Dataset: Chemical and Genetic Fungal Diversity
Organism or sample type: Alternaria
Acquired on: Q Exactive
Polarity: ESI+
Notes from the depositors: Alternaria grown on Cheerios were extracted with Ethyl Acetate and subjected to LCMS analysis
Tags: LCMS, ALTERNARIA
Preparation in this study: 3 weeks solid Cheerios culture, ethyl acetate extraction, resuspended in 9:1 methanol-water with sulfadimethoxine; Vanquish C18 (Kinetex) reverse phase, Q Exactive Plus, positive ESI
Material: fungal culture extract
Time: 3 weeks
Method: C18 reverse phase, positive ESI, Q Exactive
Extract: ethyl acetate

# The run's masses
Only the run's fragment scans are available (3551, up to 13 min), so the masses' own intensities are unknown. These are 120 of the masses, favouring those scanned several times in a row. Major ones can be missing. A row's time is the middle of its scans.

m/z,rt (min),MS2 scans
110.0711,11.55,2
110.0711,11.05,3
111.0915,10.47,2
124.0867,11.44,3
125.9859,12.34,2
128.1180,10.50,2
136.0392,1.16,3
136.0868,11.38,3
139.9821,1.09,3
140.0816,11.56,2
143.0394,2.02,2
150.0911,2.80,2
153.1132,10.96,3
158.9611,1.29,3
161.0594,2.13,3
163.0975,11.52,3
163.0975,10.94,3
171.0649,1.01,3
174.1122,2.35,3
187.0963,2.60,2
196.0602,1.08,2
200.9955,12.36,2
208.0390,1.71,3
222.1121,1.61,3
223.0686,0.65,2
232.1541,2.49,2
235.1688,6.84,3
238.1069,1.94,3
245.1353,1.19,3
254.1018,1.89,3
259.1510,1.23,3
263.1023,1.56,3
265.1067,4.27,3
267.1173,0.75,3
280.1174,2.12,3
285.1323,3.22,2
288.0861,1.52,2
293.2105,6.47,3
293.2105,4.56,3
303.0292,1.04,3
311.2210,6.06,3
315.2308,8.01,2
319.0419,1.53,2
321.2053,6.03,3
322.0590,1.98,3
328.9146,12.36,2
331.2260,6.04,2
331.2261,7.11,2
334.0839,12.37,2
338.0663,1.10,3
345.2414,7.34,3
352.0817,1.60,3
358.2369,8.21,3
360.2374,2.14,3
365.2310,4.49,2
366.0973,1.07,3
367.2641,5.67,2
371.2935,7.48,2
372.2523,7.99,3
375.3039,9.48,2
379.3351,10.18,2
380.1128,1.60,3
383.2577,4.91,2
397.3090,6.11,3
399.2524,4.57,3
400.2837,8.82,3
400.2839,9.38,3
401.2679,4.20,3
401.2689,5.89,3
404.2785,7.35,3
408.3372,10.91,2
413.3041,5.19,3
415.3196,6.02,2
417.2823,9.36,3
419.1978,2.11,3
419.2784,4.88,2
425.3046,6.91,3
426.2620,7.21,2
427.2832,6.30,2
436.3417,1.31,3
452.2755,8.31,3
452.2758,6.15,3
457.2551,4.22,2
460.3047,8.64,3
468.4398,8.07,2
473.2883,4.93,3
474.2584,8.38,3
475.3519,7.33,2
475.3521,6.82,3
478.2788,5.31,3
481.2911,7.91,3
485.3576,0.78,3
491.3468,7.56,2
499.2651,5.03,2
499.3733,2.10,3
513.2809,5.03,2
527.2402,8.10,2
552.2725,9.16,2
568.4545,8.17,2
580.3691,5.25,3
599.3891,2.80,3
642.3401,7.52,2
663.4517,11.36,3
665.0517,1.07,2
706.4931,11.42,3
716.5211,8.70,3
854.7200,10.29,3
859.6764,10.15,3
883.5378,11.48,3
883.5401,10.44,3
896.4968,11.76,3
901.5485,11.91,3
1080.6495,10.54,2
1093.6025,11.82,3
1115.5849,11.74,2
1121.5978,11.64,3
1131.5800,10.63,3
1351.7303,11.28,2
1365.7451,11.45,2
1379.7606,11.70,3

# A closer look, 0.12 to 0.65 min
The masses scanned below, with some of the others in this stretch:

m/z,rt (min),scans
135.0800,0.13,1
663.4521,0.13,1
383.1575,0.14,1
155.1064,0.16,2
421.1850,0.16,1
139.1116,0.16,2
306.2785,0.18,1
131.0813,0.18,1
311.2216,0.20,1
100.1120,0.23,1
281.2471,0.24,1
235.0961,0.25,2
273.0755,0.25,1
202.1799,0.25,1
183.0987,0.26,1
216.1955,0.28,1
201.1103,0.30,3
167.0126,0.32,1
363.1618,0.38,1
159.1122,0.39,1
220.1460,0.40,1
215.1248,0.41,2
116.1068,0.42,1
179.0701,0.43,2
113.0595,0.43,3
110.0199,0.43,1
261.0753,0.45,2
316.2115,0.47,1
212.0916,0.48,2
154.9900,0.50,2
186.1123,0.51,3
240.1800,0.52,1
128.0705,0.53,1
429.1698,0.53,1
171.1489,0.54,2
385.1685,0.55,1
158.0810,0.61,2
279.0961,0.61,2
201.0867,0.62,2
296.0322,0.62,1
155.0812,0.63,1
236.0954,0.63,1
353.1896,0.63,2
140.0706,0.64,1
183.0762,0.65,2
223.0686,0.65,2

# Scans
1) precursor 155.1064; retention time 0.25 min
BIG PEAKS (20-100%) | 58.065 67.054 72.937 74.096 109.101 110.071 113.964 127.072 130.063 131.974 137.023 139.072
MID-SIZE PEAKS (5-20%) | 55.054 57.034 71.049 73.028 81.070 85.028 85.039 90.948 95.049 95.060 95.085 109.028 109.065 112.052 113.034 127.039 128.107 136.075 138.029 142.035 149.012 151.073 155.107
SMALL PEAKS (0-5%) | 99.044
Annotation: Ion formula probably C9H15O2+. A better scan would help confirm this. Much of the strong signal is not assigned to this ion.

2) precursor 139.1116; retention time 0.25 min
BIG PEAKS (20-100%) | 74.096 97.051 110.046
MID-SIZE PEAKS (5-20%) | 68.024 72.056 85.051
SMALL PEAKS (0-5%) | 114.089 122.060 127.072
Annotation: Ion formula probably C9H15O+. A better scan would help confirm this.

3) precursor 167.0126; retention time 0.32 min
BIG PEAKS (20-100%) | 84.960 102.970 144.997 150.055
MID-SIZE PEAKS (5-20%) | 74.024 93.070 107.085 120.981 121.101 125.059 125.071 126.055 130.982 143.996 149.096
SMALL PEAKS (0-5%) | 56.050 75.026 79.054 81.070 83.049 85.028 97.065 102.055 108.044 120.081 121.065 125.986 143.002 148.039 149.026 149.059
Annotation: Reads as inorganic or metal-containing ion. A better scan would help confirm this.

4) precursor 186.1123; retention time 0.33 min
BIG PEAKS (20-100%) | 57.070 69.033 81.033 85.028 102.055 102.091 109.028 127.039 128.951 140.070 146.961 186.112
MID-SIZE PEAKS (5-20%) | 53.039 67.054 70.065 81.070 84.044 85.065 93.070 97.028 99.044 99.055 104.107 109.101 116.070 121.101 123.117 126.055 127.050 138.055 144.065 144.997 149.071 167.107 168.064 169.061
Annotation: Likely formula C9H15NO3 ([M+H]+, ion C9H16NO3+).
Annotated peaks:
186.112 precursor
144.065 C6H10NO3+ (loss of C3H6)
140.070 C7H10NO2+ (loss of C2H6O)
138.055 C7H8NO2+
127.039 C6H7O3+ (loss of C3H9N)
126.055 C6H8NO2+ (loss of C3H8O)
116.070 C5H10NO2+ (loss of C4H6O)
109.101 C8H13+ (loss of CH3NO3)
109.028 C6H5O2+
104.107 C5H14NO+ (loss of C4H2O2)
102.091 C5H12NO+ (loss of C4H4O2)
102.055 C4H8NO2+ (loss of C5H8O)
99.044 C5H7O2+ (loss of C4H9NO)
97.028 C5H5O2+ (loss of C4H11NO)
93.070 C7H9+ (loss of C2H7NO3)
85.065 C5H9O+ (loss of C4H7NO2)
85.028 C4H5O2+ (loss of C5H11NO)
84.044 C4H6NO+ (loss of C5H10O2)
81.070 C6H9+ (loss of C3H7NO3)
81.033 C5H5O+ (loss of C4H11NO2)
70.065 C4H8N+ (loss of C5H8O3)
69.033 C4H5O+ (loss of C5H11NO2)
67.054 C5H7+ (loss of C4H9NO3)
57.070 C4H9+ (loss of C5H7NO3)
53.039 C4H5+ (loss of C5H11NO3)
Candidates for C9H15NO3 [M+H]+, with the chance of each:
CC(=O)CC(=O)NC(=O)CC(C)C (in silico) 7%
2-methyl-N-(3-oxobutanoyl)butanamide, CCC(C)C(=O)NC(=O)CC(C)=O 6%
N-(3-oxobutanoyl)pentanamide, CCCCC(=O)NC(=O)CC(C)=O 4%
other 83%

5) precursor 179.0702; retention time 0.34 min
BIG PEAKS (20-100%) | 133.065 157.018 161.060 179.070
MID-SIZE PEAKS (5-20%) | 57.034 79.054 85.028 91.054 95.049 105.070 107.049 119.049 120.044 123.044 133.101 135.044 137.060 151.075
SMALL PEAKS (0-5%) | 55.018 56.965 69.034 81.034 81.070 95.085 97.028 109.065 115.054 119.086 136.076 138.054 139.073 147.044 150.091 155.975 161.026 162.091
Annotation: Likely formula C10H10O3 ([M+H]+, ion C10H11O3+).
Annotated peaks:
179.070 precursor
161.060 C10H9O2+ (loss of H2O)
151.075 C9H11O2+ (loss of CO)
147.044 C9H7O2+ (loss of CH4O)
137.060 C8H9O2+ (loss of C2H2O)
135.044 C8H7O2+ (loss of C2H4O)
133.065 C9H9O+ (loss of CH2O2)
123.044 C7H7O2+ (loss of C3H4O)
119.049 C8H7O+ (loss of C2H4O2)
115.054 C9H7+ (loss of CH2O2 + H2O)
109.065 C7H9O+ (loss of C3H2O2)
107.049 C7H7O+ (loss of C3H4O2)
105.070 C8H9+ (loss of C2H2O3)
97.028 C5H5O2+ (loss of C5H6O)
95.085 C7H11+ (loss of C3O3)
95.049 C6H7O+ (loss of C4H4O2)
91.054 C7H7+ (loss of C3H4O3)
85.028 C4H5O2+ (loss of C6H6O)
81.070 C6H9+ (loss of C4H2O3)
81.034 C5H5O+ (loss of C5H6O2)
79.054 C6H7+ (loss of C4H4O3)
69.034 C4H5O+ (loss of C6H6O2)
57.034 C3H5O+ (loss of C7H6O2)
55.018 C3H3O+ (loss of C7H8O2)

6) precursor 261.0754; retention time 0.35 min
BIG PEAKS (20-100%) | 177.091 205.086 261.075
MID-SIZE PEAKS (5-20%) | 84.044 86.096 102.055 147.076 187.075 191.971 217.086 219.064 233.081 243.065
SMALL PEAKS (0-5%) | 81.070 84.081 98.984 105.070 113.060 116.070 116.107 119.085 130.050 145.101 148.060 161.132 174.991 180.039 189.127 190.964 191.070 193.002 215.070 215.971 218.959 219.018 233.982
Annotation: Precursor loses H2O to 243.065, C2H2O to 219.064, CO2 to 217.086, C2H2O3 to 187.075. Low-mass fragments fit 147.076 C5H11N2O3+, 130.050 C5H8NO3+, 119.085 C9H11+, 116.107 C6H14NO+, 116.070 C5H10NO2+, 113.060 C6H9O2+, 105.070 C8H9+, 102.055 C4H8NO2+, 86.096 C5H12N+, 84.081 C5H10N+, 84.044 C4H6NO+, 81.070 C6H9+. Often a marker: 86.096 (leucine or isoleucine immonium), 84.044 (glutamate or glutamine fragment); isomers are possible.

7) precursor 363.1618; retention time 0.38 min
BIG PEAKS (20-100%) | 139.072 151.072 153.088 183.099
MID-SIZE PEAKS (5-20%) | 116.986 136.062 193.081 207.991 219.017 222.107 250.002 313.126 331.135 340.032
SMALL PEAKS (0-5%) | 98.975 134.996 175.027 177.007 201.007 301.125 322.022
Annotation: Precursor loses C6H12O6 to 183.099. Low-mass fragments fit 136.062 C5H6N5+.

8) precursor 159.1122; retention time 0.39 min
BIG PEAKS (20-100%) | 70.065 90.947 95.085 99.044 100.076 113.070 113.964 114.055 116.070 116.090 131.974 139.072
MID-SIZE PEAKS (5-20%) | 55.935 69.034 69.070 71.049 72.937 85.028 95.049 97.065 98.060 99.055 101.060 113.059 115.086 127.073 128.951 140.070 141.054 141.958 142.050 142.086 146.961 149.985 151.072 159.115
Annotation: Ion formula probably C7H15N2O2+.
Annotated peaks:
142.086 C7H12NO2+ (loss of NH3)
116.070 C5H10NO2+ (loss of C2H5N)
115.086 C5H11N2O+ (loss of C2H4O)
114.055 C5H8NO2+ (loss of C2H7N)
113.070 C5H9N2O+ (loss of C2H6O)
113.059 C6H9O2+ (loss of CH6N2)
101.060 C5H9O2+ (loss of C2H6N2)
100.076 C5H10NO+ (loss of C2H5NO)
99.055 C4H7N2O+ (loss of C3H8O)
99.044 C5H7O2+ (loss of C2H8N2)
98.060 C5H8NO+ (loss of C2H7NO)
97.065 C6H9O+ (loss of CH6N2O)
95.049 C6H7O+
85.028 C4H5O2+ (loss of C3H10N2)
71.049 C4H7O+ (loss of C3H8N2O)
70.065 C4H8N+ (loss of C3H7NO2)
69.070 C5H9+ (loss of C2H6N2O2)
69.034 C4H5O+ (loss of C3H10N2O)

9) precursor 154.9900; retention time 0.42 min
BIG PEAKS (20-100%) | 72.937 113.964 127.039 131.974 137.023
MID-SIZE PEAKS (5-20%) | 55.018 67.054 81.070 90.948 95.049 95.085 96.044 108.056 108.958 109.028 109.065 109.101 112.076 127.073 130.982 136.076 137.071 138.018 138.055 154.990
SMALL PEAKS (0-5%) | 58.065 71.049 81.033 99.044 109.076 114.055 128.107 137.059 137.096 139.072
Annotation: Reads as iron adduct ion (FeC4H7N2O+).

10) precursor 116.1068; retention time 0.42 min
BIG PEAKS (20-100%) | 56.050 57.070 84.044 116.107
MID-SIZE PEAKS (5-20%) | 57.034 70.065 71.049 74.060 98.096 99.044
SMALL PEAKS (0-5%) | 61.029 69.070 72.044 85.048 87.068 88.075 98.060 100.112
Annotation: The ion is C6H14NO+.
Annotated peaks:
116.107 precursor
98.096 C6H12N+ (loss of H2O)
88.075 C4H10NO+ (loss of C2H4)
74.060 C3H8NO+ (loss of C3H6)
71.049 C4H7O+ (loss of C2H7N)
70.065 C4H8N+ (loss of C2H6O)
69.070 C5H9+ (loss of CH5NO)
57.070 C4H9+ (loss of C2H5NO)
57.034 C3H5O+ (loss of C3H9N)
56.050 C3H6N+ (loss of C3H8O)

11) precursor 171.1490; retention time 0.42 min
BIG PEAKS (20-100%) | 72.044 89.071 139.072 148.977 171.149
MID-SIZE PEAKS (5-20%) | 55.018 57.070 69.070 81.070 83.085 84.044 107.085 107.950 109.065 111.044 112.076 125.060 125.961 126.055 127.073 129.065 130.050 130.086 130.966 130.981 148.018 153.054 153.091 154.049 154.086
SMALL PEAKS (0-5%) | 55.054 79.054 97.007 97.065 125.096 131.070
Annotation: The ion is C9H19N2O+. A better scan would help confirm this.

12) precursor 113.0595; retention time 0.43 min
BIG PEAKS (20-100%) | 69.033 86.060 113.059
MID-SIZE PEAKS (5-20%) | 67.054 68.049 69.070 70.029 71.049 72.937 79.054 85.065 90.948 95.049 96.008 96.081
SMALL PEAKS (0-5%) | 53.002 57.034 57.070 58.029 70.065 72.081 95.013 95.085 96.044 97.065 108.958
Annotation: The ion is C6H9O2+.

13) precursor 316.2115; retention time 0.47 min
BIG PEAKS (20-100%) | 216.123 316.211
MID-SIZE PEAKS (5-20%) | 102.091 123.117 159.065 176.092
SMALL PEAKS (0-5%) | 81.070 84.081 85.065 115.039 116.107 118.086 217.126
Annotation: Tentatively COC(=O)CCC(=O)OCCN1C(C)(C)CC(O)CC1(C)C (C16H29NO5, [M+H]+).
Annotated peaks:
316.211 precursor
216.123 C10H18NO4+ (loss of C6H12O)
176.092 C7H14NO4+ (loss of C9H16O)
159.065 C7H11O4+ (loss of C9H19NO)
123.117 C9H15+ (loss of C7H15NO5)
116.107 C6H14NO+
115.039 C5H7O3+
102.091 C5H12NO+
85.065 C5H9O+
84.081 C5H10N+
81.070 C6H9+
Candidates for C16H29NO5 [M+H]+, with the chance of each:
COC(=O)CCC(=O)OCCN1C(C)(C)CC(O)CC1(C)C 64%
C=C(CC(=O)OC)OOCCN1C(C)(C)CC(O)CC1(C)C 6%
COC(=O)CCC(=O)OCCN1C(C)(C)CCC(O)C1(C)C 3%
other 27%

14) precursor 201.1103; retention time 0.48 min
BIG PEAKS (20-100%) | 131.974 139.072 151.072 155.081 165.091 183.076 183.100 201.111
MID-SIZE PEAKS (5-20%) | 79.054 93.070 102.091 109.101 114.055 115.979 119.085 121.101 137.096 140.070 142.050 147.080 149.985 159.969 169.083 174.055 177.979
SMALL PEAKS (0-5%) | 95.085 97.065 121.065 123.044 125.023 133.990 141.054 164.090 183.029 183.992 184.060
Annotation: Likely formula C10H16O4 ([M+H]+, ion C10H17O4+). Much of the strong signal is not assigned to this ion.

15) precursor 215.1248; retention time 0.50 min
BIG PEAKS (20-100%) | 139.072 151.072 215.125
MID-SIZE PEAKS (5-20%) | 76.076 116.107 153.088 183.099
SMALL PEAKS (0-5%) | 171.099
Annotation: Tentatively 2-N,4-N-bis(methoxymethyl)-1,3,5-triazine-2,4,6-triamine, COCNc1nc(N)nc(NCOC)n1 (C7H14N6O2, [M+H]+). Likely class: Triazines.
Annotated peaks:
215.125 precursor
183.099 C6H11N6O+ (loss of CH4O)
76.076 C3H10NO+ (loss of C4H5N5O)
Candidates for C7H14N6O2 [M+H]+, with the chance of each:
2-N,4-N-bis(methoxymethyl)-1,3,5-triazine-2,4,6-triamine, COCNc1nc(N)nc(NCOC)n1 67%
2-N,2-N-bis(methoxymethyl)-1,3,5-triazine-2,4,6-triamine, COCN(COC)c1nc(N)nc(N)n1 10%
other 23%

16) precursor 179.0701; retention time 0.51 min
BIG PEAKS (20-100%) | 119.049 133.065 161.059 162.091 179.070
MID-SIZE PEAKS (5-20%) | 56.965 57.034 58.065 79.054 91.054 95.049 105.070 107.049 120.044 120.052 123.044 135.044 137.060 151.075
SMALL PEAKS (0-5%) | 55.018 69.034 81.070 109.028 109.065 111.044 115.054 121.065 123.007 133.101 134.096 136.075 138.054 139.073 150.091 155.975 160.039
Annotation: Likely formula C10H10O3 ([M+H]+, ion C10H11O3+).
Annotated peaks:
179.070 precursor
161.059 C10H9O2+ (loss of H2O)
151.075 C9H11O2+ (loss of CO)
137.060 C8H9O2+ (loss of C2H2O)
135.044 C8H7O2+ (loss of C2H4O)
133.065 C9H9O+ (loss of CH2O2)
123.044 C7H7O2+ (loss of C3H4O)
121.065 C8H9O+ (loss of C2H2O2)
119.049 C8H7O+ (loss of C2H4O2)
115.054 C9H7+ (loss of CH2O2 + H2O)
111.044 C6H7O2+ (loss of C4H4O)
109.065 C7H9O+ (loss of C3H2O2)
109.028 C6H5O2+ (loss of C4H6O)
107.049 C7H7O+ (loss of C3H4O2)
105.070 C8H9+ (loss of C2H2O3)
95.049 C6H7O+ (loss of C4H4O2)
91.054 C7H7+ (loss of C3H4O3)
81.070 C6H9+ (loss of C4H2O3)
79.054 C6H7+ (loss of C4H4O3)
69.034 C4H5O+ (loss of C6H6O2)
57.034 C3H5O+ (loss of C7H6O2)
55.018 C3H3O+ (loss of C7H8O2)

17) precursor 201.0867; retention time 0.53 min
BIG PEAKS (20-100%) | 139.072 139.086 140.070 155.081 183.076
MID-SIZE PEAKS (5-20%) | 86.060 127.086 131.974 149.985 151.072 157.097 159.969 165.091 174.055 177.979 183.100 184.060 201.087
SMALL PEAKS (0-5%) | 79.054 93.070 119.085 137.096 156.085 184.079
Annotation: Likely formula C8H12N2O4 ([M+H]+, ion C8H13N2O4+).
Annotated peaks:
201.087 precursor
184.060 C8H10NO4+ (loss of NH3)
183.076 C8H11N2O3+ (loss of H2O)
157.097 C7H13N2O2+ (loss of CO2)
155.081 C7H11N2O2+ (loss of CH2O2)
140.070 C7H10NO2+ (loss of CH3NO2)
139.086 C7H11N2O+ (loss of CH2O3)
127.086 C6H11N2O+ (loss of C2H2O3)
86.060 C4H8NO+ (loss of C4H5NO3)
79.054 C6H7+ (loss of C2H6N2O4)

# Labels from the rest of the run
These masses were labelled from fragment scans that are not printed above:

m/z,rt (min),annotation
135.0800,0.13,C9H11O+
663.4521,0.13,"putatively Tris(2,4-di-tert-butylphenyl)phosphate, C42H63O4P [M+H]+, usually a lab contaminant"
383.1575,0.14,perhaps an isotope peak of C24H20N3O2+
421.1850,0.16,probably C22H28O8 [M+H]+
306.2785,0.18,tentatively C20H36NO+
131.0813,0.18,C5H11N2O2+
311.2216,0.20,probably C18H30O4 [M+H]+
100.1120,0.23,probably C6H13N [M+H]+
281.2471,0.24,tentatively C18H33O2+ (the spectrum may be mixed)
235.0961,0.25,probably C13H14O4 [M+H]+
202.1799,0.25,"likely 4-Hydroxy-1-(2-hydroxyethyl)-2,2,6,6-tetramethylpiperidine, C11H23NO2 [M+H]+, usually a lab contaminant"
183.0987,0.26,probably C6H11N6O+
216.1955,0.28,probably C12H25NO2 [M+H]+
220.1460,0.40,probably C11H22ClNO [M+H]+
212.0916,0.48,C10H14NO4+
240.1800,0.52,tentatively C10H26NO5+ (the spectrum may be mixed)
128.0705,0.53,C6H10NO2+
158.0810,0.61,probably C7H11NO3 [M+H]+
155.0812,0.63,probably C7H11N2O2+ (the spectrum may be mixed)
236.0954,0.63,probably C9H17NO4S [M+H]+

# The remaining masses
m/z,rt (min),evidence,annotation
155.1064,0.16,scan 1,tentatively C9H15O2+ (the spectrum may be mixed)
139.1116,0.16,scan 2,tentatively C9H15O+
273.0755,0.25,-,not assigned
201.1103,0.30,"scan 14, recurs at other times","probably C10H16O4 [M+H]+ (the spectrum may be mixed) (perhaps background, or a peak's tail)"
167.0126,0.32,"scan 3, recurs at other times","probably an inorganic or metal-containing ion (perhaps background, or a peak's tail)"
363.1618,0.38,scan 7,not assigned
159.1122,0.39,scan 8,tentatively C7H15N2O2+
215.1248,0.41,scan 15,"tentatively 2-N,4-N-bis(methoxymethyl)-1,3,5-triazine-2,4,6-triamine, C7H14N6O2 [M+H]+, usually a lab contaminant"
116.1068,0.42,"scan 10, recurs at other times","C6H14NO+ (perhaps background, or a peak's tail)"
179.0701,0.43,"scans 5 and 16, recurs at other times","probably C10H10O3 [M+H]+ (perhaps background, or a peak's tail)"
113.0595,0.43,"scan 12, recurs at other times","probably C6H9O2+ (perhaps background, or a peak's tail)"
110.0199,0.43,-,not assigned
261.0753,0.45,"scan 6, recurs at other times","not assigned (perhaps background, or a peak's tail)"
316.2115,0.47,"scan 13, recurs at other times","tentatively COC(=O)CCC(=O)OCCN1C(C)(C)CC(O)CC1(C)C, C16H29NO5 [M+H]+, usually a lab contaminant (perhaps background, or a peak's tail)"
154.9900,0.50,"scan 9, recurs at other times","probably an iron adduct ion (perhaps background, or a peak's tail)"
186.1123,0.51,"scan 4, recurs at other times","probably C9H15NO3 [M+H]+ (perhaps background, or a peak's tail)"
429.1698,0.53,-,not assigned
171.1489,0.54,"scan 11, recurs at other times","probably C9H19N2O+ (perhaps background, or a peak's tail)"
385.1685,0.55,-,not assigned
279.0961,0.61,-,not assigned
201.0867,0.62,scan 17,probably C8H12N2O4 [M+H]+
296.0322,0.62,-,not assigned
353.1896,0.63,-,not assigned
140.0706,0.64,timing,probably [M+H-H2O]+ of the molecule that gives 158.0810 (C7H11NO3)
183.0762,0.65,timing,probably [M+H-H2O]+ of the molecule that gives 201.0867 (C8H12N2O4)
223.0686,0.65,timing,probably [M+Na]+ of the molecule that gives 201.0867 (C8H12N2O4)

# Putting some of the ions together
- At 0.61 min, 2 masses probably come from one molecule, C7H11NO3: 158.0810 [M+H]+ and 140.0706 [M+H-H2O]+.
- At 0.62 min, 3 masses probably come from one molecule, C8H12N2O4: 201.0867 [M+H]+, 223.0686 [M+Na]+ and 183.0762 [M+H-H2O]+.